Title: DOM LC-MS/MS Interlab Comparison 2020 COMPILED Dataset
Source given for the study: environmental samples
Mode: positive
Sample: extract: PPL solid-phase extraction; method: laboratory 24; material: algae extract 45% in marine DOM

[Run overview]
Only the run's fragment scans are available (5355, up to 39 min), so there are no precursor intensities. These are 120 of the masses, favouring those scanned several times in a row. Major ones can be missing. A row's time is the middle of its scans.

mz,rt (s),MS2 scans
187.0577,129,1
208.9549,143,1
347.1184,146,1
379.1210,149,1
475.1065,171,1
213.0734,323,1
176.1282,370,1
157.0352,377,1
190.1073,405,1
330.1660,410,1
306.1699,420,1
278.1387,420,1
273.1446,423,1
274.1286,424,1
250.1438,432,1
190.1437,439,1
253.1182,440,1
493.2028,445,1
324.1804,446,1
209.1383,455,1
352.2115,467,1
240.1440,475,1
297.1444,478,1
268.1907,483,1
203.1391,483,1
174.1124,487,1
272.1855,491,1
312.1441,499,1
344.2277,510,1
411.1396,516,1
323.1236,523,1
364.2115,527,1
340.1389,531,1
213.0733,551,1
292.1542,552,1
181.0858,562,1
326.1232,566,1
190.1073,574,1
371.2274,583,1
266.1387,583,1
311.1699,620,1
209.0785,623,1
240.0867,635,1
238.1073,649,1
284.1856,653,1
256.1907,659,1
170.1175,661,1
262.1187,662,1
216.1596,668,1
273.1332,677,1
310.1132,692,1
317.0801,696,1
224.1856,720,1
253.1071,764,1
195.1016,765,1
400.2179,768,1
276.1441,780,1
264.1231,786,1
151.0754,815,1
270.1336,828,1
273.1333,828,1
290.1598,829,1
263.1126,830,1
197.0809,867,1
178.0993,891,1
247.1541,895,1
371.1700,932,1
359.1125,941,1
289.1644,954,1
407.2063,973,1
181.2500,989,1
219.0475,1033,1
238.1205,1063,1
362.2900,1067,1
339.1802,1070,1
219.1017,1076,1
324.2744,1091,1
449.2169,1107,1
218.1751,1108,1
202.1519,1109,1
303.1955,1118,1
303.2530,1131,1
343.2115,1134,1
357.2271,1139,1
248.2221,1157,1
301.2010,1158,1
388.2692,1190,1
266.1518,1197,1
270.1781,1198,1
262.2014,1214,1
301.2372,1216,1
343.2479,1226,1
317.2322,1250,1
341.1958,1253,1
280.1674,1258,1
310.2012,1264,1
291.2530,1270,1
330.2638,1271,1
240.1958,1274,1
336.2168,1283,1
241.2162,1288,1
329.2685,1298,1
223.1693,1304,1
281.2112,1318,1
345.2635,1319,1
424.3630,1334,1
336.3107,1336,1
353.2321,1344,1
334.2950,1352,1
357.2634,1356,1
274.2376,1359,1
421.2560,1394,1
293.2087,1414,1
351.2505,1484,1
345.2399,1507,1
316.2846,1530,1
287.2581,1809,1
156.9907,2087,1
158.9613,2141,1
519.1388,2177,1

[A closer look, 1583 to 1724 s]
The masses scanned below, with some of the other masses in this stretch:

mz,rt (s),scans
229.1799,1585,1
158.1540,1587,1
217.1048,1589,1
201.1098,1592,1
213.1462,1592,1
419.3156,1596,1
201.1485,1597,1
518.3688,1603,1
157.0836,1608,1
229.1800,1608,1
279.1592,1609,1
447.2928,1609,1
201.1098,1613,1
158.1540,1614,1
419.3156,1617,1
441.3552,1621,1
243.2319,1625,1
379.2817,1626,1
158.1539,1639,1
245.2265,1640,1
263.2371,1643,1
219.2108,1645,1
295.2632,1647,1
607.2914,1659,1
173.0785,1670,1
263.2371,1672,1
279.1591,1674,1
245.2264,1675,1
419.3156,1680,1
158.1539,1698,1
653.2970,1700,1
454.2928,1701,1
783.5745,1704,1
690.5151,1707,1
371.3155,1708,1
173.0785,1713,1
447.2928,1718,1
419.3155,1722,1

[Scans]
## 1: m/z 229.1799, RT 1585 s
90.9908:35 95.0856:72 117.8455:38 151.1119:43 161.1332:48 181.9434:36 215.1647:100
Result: Ion C13H25O3+, likely [M+H]+ of C13H24O3; structure open.
Assigned peaks: m/z 215.1647 C12H23O3+ (loss of CH2); m/z 161.1332 C12H17+; m/z 151.1119 C10H15O+; m/z 95.0856 C7H11+ (loss of C6H14O3)

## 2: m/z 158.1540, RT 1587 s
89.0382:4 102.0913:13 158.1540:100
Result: Ion C9H20NO+, likely [M+H]+ of C9H19NO; structure open. This scan alone may not settle the call.
Assigned peaks: m/z 158.1540 C9H20NO+ (precursor); m/z 102.0913 C5H12NO+ (loss of C4H8)

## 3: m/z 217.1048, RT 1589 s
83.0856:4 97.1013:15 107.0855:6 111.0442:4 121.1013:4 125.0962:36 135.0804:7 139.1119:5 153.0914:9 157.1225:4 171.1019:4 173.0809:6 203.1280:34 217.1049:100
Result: Small ions: 173.0809 C8H13O4+, 107.0855 C8H11+.

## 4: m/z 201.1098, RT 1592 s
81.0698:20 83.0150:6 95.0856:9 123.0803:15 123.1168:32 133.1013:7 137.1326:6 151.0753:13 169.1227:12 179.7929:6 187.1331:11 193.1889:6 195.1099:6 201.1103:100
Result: Best ion formula, uncertain: C8H18NaO4+. This spectrum alone may not be enough to confirm it.

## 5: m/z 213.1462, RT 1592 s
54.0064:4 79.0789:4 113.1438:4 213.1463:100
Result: Composition C10H22NaO3+; not identified further. This ion alone may not settle the call.

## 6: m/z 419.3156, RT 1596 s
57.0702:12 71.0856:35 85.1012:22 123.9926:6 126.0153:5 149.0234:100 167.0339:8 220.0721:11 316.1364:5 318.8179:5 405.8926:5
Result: Candidate ion formulas, none certain: C26H43O4+ 0.81. If C26H43O4+: assigned ions: 167.0339 C8H7O4+, 149.0234 C8H5O3+, 85.1012 C6H13+, 71.0856 C5H11+, 57.0702 C4H9+. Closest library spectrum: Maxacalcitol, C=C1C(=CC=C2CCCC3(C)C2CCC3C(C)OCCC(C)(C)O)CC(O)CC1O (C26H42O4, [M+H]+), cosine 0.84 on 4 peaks; too weak to name it.

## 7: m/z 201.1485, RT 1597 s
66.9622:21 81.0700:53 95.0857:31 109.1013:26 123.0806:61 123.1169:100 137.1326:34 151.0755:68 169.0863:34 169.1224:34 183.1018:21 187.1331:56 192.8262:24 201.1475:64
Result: Ion C11H21O3+, likely [M+H]+ of C11H20O3; structure open.
Assigned peaks: m/z 201.1475 C11H21O3+ (precursor); m/z 187.1331 C10H19O3+ (loss of CH2); m/z 169.1224 C10H17O2+ (loss of CH4O); m/z 137.1326 C10H17+ (loss of CH2O2 + H2O); m/z 123.1169 C9H15+ (loss of C2H6O3); m/z 123.0806 C8H11O+; m/z 109.1013 C8H13+ (loss of C3H8O3); m/z 95.0857 C7H11+ (loss of C4H10O3); m/z 81.0700 C6H9+ (loss of C5H12O3)

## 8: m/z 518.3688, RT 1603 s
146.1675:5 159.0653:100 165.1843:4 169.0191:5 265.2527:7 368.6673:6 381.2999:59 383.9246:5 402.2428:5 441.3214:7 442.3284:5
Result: [M+NH4]+ of C27H48O8; a weak lead is 2,3-diacetyloxypropyl 12-acetyloxyoctadecanoate, CCCCCCC(CCCCCCCCCCC(=O)OCC(COC(C)=O)OC(C)=O)OC(C)=O or something close to it.
Assigned peaks: m/z 441.3214 C25H45O6+ (loss of C2H7NO2); m/z 381.2999 C23H41O4+ (loss of C4H11NO4); m/z 265.2527 C18H33O+; m/z 159.0653 C7H11O4+
Ranked candidates for C27H48O8 [M+NH4]+: 0.39 2,3-diacetyloxypropyl 12-acetyloxyoctadecanoate, CCCCCCC(CCCCCCCCCCC(=O)OCC(COC(C)=O)OC(C)=O)OC(C)=O; 0.07 1,3-diacetyloxypropan-2-yl 12-acetyloxyoctadecanoate, CCCCCCC(CCCCCCCCCCC(=O)OC(COC(C)=O)COC(C)=O)OC(C)=O; 0.04 2,3-diacetyloxypropyl 10-acetyloxyoctadecanoate, CCCCCCCCC(CCCCCCCCC(=O)OCC(COC(C)=O)OC(C)=O)OC(C)=O; 0.50 not listed

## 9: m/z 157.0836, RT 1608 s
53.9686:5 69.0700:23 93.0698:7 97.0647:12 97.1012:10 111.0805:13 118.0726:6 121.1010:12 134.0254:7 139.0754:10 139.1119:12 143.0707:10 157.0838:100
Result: Best ion formula, uncertain: C6H14NaO3+. This spectrum alone may not be enough to confirm it.

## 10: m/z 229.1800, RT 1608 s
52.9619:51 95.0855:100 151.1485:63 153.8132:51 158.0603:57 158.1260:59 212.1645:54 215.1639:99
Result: Best ion formula, uncertain: C13H25O3+.

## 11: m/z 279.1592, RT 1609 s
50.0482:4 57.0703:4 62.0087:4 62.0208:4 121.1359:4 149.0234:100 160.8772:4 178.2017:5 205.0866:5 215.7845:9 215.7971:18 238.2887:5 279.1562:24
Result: [M+H]+ of C16H22O4; a weak lead is Dibutyl phthalate, CCCCOC(=O)c1ccccc1C(=O)OCCCC or something close to it.
Assigned peaks: m/z 279.1562 C16H23O4+ (precursor); m/z 205.0866 C12H13O3+ (loss of C4H10O); m/z 149.0234 C8H5O3+ (loss of C8H18O); m/z 57.0703 C4H9+
Ranked candidates for C16H22O4 [M+H]+: 0.44 Dibutyl phthalate, CCCCOC(=O)c1ccccc1C(=O)OCCCC; 0.16 Butyl isobutyl phthalate, CCCCOC(=O)c1ccccc1C(=O)OCC(C)C; 0.04 Diisobutyl phthalate, CC(C)COC(=O)c1ccccc1C(=O)OCC(C)C; 0.04 Octyl hydrogen phthalate, CCCCCCCCOC(=O)c1ccccc1C(=O)O; 0.32 not listed

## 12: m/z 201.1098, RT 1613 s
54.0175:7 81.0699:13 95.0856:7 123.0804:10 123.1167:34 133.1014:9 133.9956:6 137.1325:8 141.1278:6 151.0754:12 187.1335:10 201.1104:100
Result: Best ion formula, uncertain: C8H18NaO4+. This spectrum alone may not be enough to confirm it.

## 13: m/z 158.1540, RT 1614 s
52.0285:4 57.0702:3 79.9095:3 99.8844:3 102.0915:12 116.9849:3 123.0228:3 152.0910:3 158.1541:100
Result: Ion C9H20NO+, likely [M+H]+ of C9H19NO; structure open.

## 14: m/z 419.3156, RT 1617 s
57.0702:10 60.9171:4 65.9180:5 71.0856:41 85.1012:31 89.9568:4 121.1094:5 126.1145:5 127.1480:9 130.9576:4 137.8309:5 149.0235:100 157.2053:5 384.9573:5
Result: Candidate ion formulas, none certain: C26H43O4+ 0.75. The first would be C26H42O4 as [M+H]+. If C26H43O4+: fragment formulas: 149.0235 C8H5O3+, 127.1480 C9H19+, 85.1012 C6H13+, 71.0856 C5H11+, 57.0702 C4H9+.

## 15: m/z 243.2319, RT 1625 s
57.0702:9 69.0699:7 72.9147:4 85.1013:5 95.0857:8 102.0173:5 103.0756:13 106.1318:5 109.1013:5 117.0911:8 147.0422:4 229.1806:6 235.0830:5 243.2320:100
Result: Ion C15H31O2+, likely [M+H]+ of C15H30O2; structure open. Class: Fatty Acyls.
Assigned peaks: m/z 243.2320 C15H31O2+ (precursor); m/z 117.0911 C6H13O2+ (loss of C9H18); m/z 109.1013 C8H13+; m/z 103.0756 C5H11O2+ (loss of C10H20); m/z 95.0857 C7H11+; m/z 85.1013 C6H13+ (loss of C9H18O2); m/z 69.0699 C5H9+ (loss of C10H22O2); m/z 57.0702 C4H9+ (loss of C11H22O2)
Ranked candidates for C15H30O2 [M+H]+: 0.07 Methyl tetradecanoate, CCCCCCCCCCCCCC(=O)OC; 0.03 Pentadecanoic acid, CCCCCCCCCCCCCCC(=O)O; 0.90 not listed

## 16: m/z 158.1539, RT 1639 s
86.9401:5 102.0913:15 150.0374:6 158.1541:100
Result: Ion C9H20NO+, likely [M+H]+ of C9H19NO; structure open.
Assigned peaks: m/z 158.1541 C9H20NO+ (precursor); m/z 102.0913 C5H12NO+ (loss of C4H8)

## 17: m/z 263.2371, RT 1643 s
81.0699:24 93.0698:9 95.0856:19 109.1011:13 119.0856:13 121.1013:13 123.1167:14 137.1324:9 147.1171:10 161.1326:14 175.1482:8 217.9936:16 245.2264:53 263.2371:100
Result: Composition C18H31O+; not identified further.
Assigned peaks: m/z 263.2371 C18H31O+ (precursor); m/z 245.2264 C18H29+ (loss of H2O); m/z 175.1482 C13H19+ (loss of C5H12O); m/z 161.1326 C12H17+ (loss of C6H14O); m/z 147.1171 C11H15+ (loss of C7H16O); m/z 137.1324 C10H17+ (loss of C8H14O); m/z 123.1167 C9H15+ (loss of C9H16O); m/z 121.1013 C9H13+ (loss of C9H18O); m/z 119.0856 C9H11+ (loss of C9H20O); m/z 109.1011 C8H13+ (loss of C10H18O); m/z 95.0856 C7H11+ (loss of C11H20O); m/z 93.0698 C7H9+ (loss of C11H22O); m/z 81.0699 C6H9+ (loss of C12H22O)

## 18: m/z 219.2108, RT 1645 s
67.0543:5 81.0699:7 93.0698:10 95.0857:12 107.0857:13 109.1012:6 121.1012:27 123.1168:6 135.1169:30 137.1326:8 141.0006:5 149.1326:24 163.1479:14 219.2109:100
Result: Composition C16H27+; not identified further.
Assigned peaks: m/z 219.2109 C16H27+ (precursor); m/z 163.1479 C12H19+ (loss of C4H8); m/z 149.1326 C11H17+ (loss of C5H10); m/z 137.1326 C10H17+ (loss of C6H10); m/z 135.1169 C10H15+ (loss of C6H12); m/z 123.1168 C9H15+ (loss of C7H12); m/z 121.1012 C9H13+ (loss of C7H14); m/z 109.1012 C8H13+ (loss of C8H14); m/z 107.0857 C8H11+ (loss of C8H16); m/z 95.0857 C7H11+ (loss of C9H16); m/z 93.0698 C7H9+ (loss of C9H18); m/z 81.0699 C6H9+ (loss of C10H18); m/z 67.0543 C5H7+ (loss of C11H20)

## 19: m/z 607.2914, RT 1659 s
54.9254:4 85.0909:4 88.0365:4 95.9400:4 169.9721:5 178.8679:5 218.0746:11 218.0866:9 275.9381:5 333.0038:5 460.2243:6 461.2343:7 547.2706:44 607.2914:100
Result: Mass differences fit C2H4O2 to 547.2706, C6H10O4 to 461.2343.

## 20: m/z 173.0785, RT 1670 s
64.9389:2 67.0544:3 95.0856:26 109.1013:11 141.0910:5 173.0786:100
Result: Best ion formula, uncertain: C6H14NaO4+. This spectrum alone may not be enough to confirm it.

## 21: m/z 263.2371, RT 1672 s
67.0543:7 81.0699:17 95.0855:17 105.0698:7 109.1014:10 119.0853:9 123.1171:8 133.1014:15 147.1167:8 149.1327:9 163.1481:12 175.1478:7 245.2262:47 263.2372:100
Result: Likely the lipid FA 18:2 (C18H32O2, [M+H-H2O]+).
Assigned peaks: m/z 263.2372 C18H31O+ (precursor); m/z 245.2262 C18H29+ (loss of H2O); m/z 175.1478 C13H19+ (loss of C5H12O); m/z 163.1481 C12H19+ (loss of C6H12O); m/z 149.1327 C11H17+ (loss of C7H14O); m/z 147.1167 C11H15+ (loss of C7H16O); m/z 133.1014 C10H13+ (loss of C8H18O); m/z 123.1171 C9H15+ (loss of C9H16O); m/z 119.0853 C9H11+ (loss of C9H20O); m/z 109.1014 C8H13+ (loss of C10H18O); m/z 105.0698 C8H9+ (loss of C10H22O); m/z 95.0855 C7H11+ (loss of C11H20O); m/z 81.0699 C6H9+ (loss of C12H22O); m/z 67.0543 C5H7+ (loss of C13H24O)

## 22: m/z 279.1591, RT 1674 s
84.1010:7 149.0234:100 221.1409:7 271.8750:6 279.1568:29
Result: Ion C16H23O4+, likely [M+H]+ of C16H22O4; structure open.
Assigned peaks: m/z 279.1568 C16H23O4+ (precursor); m/z 149.0234 C8H5O3+ (loss of C8H18O)
Ranked candidates for C16H22O4 [M+H]+: 0.26 Dibutyl phthalate, CCCCOC(=O)c1ccccc1C(=O)OCCCC; 0.05 Octyl hydrogen phthalate, CCCCCCCCOC(=O)c1ccccc1C(=O)O; 0.05 Diisobutyl phthalate, CC(C)COC(=O)c1ccccc1C(=O)OCC(C)C; 0.64 not listed

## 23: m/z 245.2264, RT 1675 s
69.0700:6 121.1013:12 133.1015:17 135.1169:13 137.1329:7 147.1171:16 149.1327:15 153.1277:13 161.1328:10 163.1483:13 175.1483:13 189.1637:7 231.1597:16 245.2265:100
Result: Composition C18H29+; not identified further. This scan alone may not settle the call.
Assigned peaks: m/z 245.2265 C18H29+ (precursor); m/z 189.1637 C14H21+ (loss of C4H8); m/z 175.1483 C13H19+ (loss of C5H10); m/z 163.1483 C12H19+ (loss of C6H10); m/z 161.1328 C12H17+ (loss of C6H12); m/z 149.1327 C11H17+ (loss of C7H12); m/z 147.1171 C11H15+ (loss of C7H14); m/z 137.1329 C10H17+ (loss of C8H12); m/z 135.1169 C10H15+ (loss of C8H14); m/z 133.1015 C10H13+ (loss of C8H16); m/z 121.1013 C9H13+ (loss of C9H16); m/z 69.0700 C5H9+ (loss of C13H20)
Ranked candidates for C18H30O [M+H-H2O]+: 0.23 octadeca-7,9,12,15-tetraen-6-ol, CCC=CCC=CCC=CC=CC(O)CCCCC; 0.19 octadeca-6,10,12,15-tetraen-9-ol, CCC=CCC=CC=CC(O)CC=CCCCCC; 0.07 octadeca-4,6,9,12-tetraen-3-ol, CCCCCC=CCC=CCC=CC=CC(O)CC; 0.06 octadeca-3,5,9,12-tetraen-7-ol, CCC=CC=CC(O)CC=CCC=CCCCCC; 0.45 not listed

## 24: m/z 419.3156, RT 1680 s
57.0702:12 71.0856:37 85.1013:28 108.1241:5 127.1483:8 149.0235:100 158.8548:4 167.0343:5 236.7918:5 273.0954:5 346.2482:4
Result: Precursor ion composition C26H43O4+; no structure assigned.
Assigned peaks: m/z 167.0343 C8H7O4+; m/z 149.0235 C8H5O3+; m/z 127.1483 C9H19+; m/z 85.1013 C6H13+; m/z 71.0856 C5H11+; m/z 57.0702 C4H9+

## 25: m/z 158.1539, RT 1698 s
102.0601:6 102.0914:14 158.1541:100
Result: Ion C9H20NO+, likely [M+H]+ of C9H19NO; structure open. This scan alone may not settle the call.
Assigned peaks: m/z 158.1541 C9H20NO+ (precursor); m/z 102.0914 C5H12NO+ (loss of C4H8)

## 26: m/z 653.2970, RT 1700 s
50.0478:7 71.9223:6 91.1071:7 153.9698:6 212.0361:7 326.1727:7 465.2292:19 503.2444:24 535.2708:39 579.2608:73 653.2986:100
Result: Ion C37H41N4O7+, likely [M+H]+ of C37H40N4O7; structure open.
Assigned peaks: m/z 653.2986 C37H41N4O7+ (precursor); m/z 579.2608 C34H35N4O5+ (loss of C3H6O2); m/z 465.2292 C29H29N4O2+ (loss of C8H12O5)
Ranked candidates for C37H40N4O7 [M+H]+: 0.12 CCC1=C(C)C2=NC1=CC1=NC3=C(C4=NC(=CC5=NC(=C2)C(CC)=C5C)C(C)C4CCC(=O)OC)C(OC)(C(=O)OC)OC(=O)C3=C1C (in silico); 0.04 C=Cc1c2[nH]c(c1C)C=C1N=C(C(=C(O)C(=O)OC)C3=NC(=CC4=NC(=C2)C(C)=C4CC)C(C)=C3C(=O)OC)C(CCC(=O)OC)C1C; 0.84 not listed

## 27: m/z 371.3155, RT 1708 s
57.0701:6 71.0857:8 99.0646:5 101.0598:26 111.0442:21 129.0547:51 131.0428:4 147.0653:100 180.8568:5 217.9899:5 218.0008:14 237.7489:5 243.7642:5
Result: [M+H]+ of Di(2-ethylhexyl) adipate (C22H42O4); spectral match. CCC(CCCC)COC(=O)CCCCC(=O)OCC(CC)CCCC.
Assigned peaks: m/z 147.0653 C6H11O4+; m/z 129.0547 C6H9O3+; m/z 111.0442 C6H7O2+; m/z 101.0598 C5H9O2+; m/z 71.0857 C5H11+; m/z 57.0701 C4H9+

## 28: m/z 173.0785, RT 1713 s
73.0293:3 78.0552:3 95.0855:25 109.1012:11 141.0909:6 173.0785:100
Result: Small ions: 78.0552 C2H8NO2+.

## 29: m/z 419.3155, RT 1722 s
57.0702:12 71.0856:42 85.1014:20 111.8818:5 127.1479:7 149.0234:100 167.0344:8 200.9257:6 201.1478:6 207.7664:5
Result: Precursor ion composition C26H43O4+; no structure assigned.
Assigned peaks: m/z 201.1478 C11H21O3+; m/z 167.0344 C8H7O4+; m/z 149.0234 C8H5O3+; m/z 127.1479 C9H19+; m/z 85.1014 C6H13+; m/z 71.0856 C5H11+; m/z 57.0702 C4H9+

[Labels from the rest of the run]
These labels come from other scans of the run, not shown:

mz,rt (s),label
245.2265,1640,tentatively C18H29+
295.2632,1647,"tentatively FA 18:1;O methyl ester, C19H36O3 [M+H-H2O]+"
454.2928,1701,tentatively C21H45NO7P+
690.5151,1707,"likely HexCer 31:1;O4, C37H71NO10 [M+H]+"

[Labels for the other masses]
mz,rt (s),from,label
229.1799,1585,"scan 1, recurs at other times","probably C13H24O3 [M+H]+ (perhaps background, or a peak's tail)"
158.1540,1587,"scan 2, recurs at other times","probably C9H19NO [M+H]+ (perhaps background, or a peak's tail)"
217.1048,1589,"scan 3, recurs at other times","unlabelled (perhaps background, or a peak's tail)"
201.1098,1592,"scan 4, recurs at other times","tentatively C8H18NaO4+ (perhaps background, or a peak's tail)"
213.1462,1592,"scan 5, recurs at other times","probably C10H22NaO3+ (perhaps background, or a peak's tail)"
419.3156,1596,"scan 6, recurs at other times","unlabelled (perhaps background, or a peak's tail)"
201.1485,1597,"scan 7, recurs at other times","probably C11H20O3 [M+H]+ (perhaps background, or a peak's tail)"
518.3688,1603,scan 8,"tentatively 2,3-diacetyloxypropyl 12-acetyloxyoctadecanoate or an isomer, C27H48O8 [M+NH4]+"
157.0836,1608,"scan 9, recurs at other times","tentatively C6H14NaO3+ (perhaps background, or a peak's tail)"
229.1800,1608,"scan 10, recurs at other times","tentatively C13H25O3+ (perhaps background, or a peak's tail)"
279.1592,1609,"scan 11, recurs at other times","tentatively Dibutyl phthalate or an isomer, C16H22O4 [M+H]+, usually a lab contaminant (perhaps background, or a peak's tail)"
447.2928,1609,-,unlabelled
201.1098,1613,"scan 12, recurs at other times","tentatively C8H18NaO4+ (perhaps background, or a peak's tail)"
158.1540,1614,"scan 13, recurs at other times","probably C9H19NO [M+H]+ (perhaps background, or a peak's tail)"
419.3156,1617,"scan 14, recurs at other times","unlabelled (perhaps background, or a peak's tail)"
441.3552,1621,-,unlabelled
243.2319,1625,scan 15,probably C15H30O2 [M+H]+
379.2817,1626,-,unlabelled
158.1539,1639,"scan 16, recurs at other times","probably C9H19NO [M+H]+ (perhaps background, or a peak's tail)"
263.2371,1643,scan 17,C18H31O+
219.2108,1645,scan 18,C16H27+
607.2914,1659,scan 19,unlabelled
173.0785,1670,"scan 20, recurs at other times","tentatively C6H14NaO4+ (perhaps background, or a peak's tail)"
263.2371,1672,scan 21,"likely FA 18:2, C18H32O2 [M+H-H2O]+"
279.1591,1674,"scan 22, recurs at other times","probably C16H22O4 [M+H]+ (perhaps background, or a peak's tail)"
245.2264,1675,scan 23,probably C18H29+
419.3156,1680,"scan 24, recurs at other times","C26H43O4+ (perhaps background, or a peak's tail)"
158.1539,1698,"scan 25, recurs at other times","probably C9H19NO [M+H]+ (perhaps background, or a peak's tail)"
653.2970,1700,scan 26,probably C37H40N4O7 [M+H]+
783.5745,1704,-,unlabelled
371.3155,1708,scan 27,"putatively Di(2-ethylhexyl) adipate, C22H42O4 [M+H]+, usually a lab contaminant"
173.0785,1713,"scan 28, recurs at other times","unlabelled (perhaps background, or a peak's tail)"
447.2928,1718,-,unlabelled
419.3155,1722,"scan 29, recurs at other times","C26H43O4+ (perhaps background, or a peak's tail)"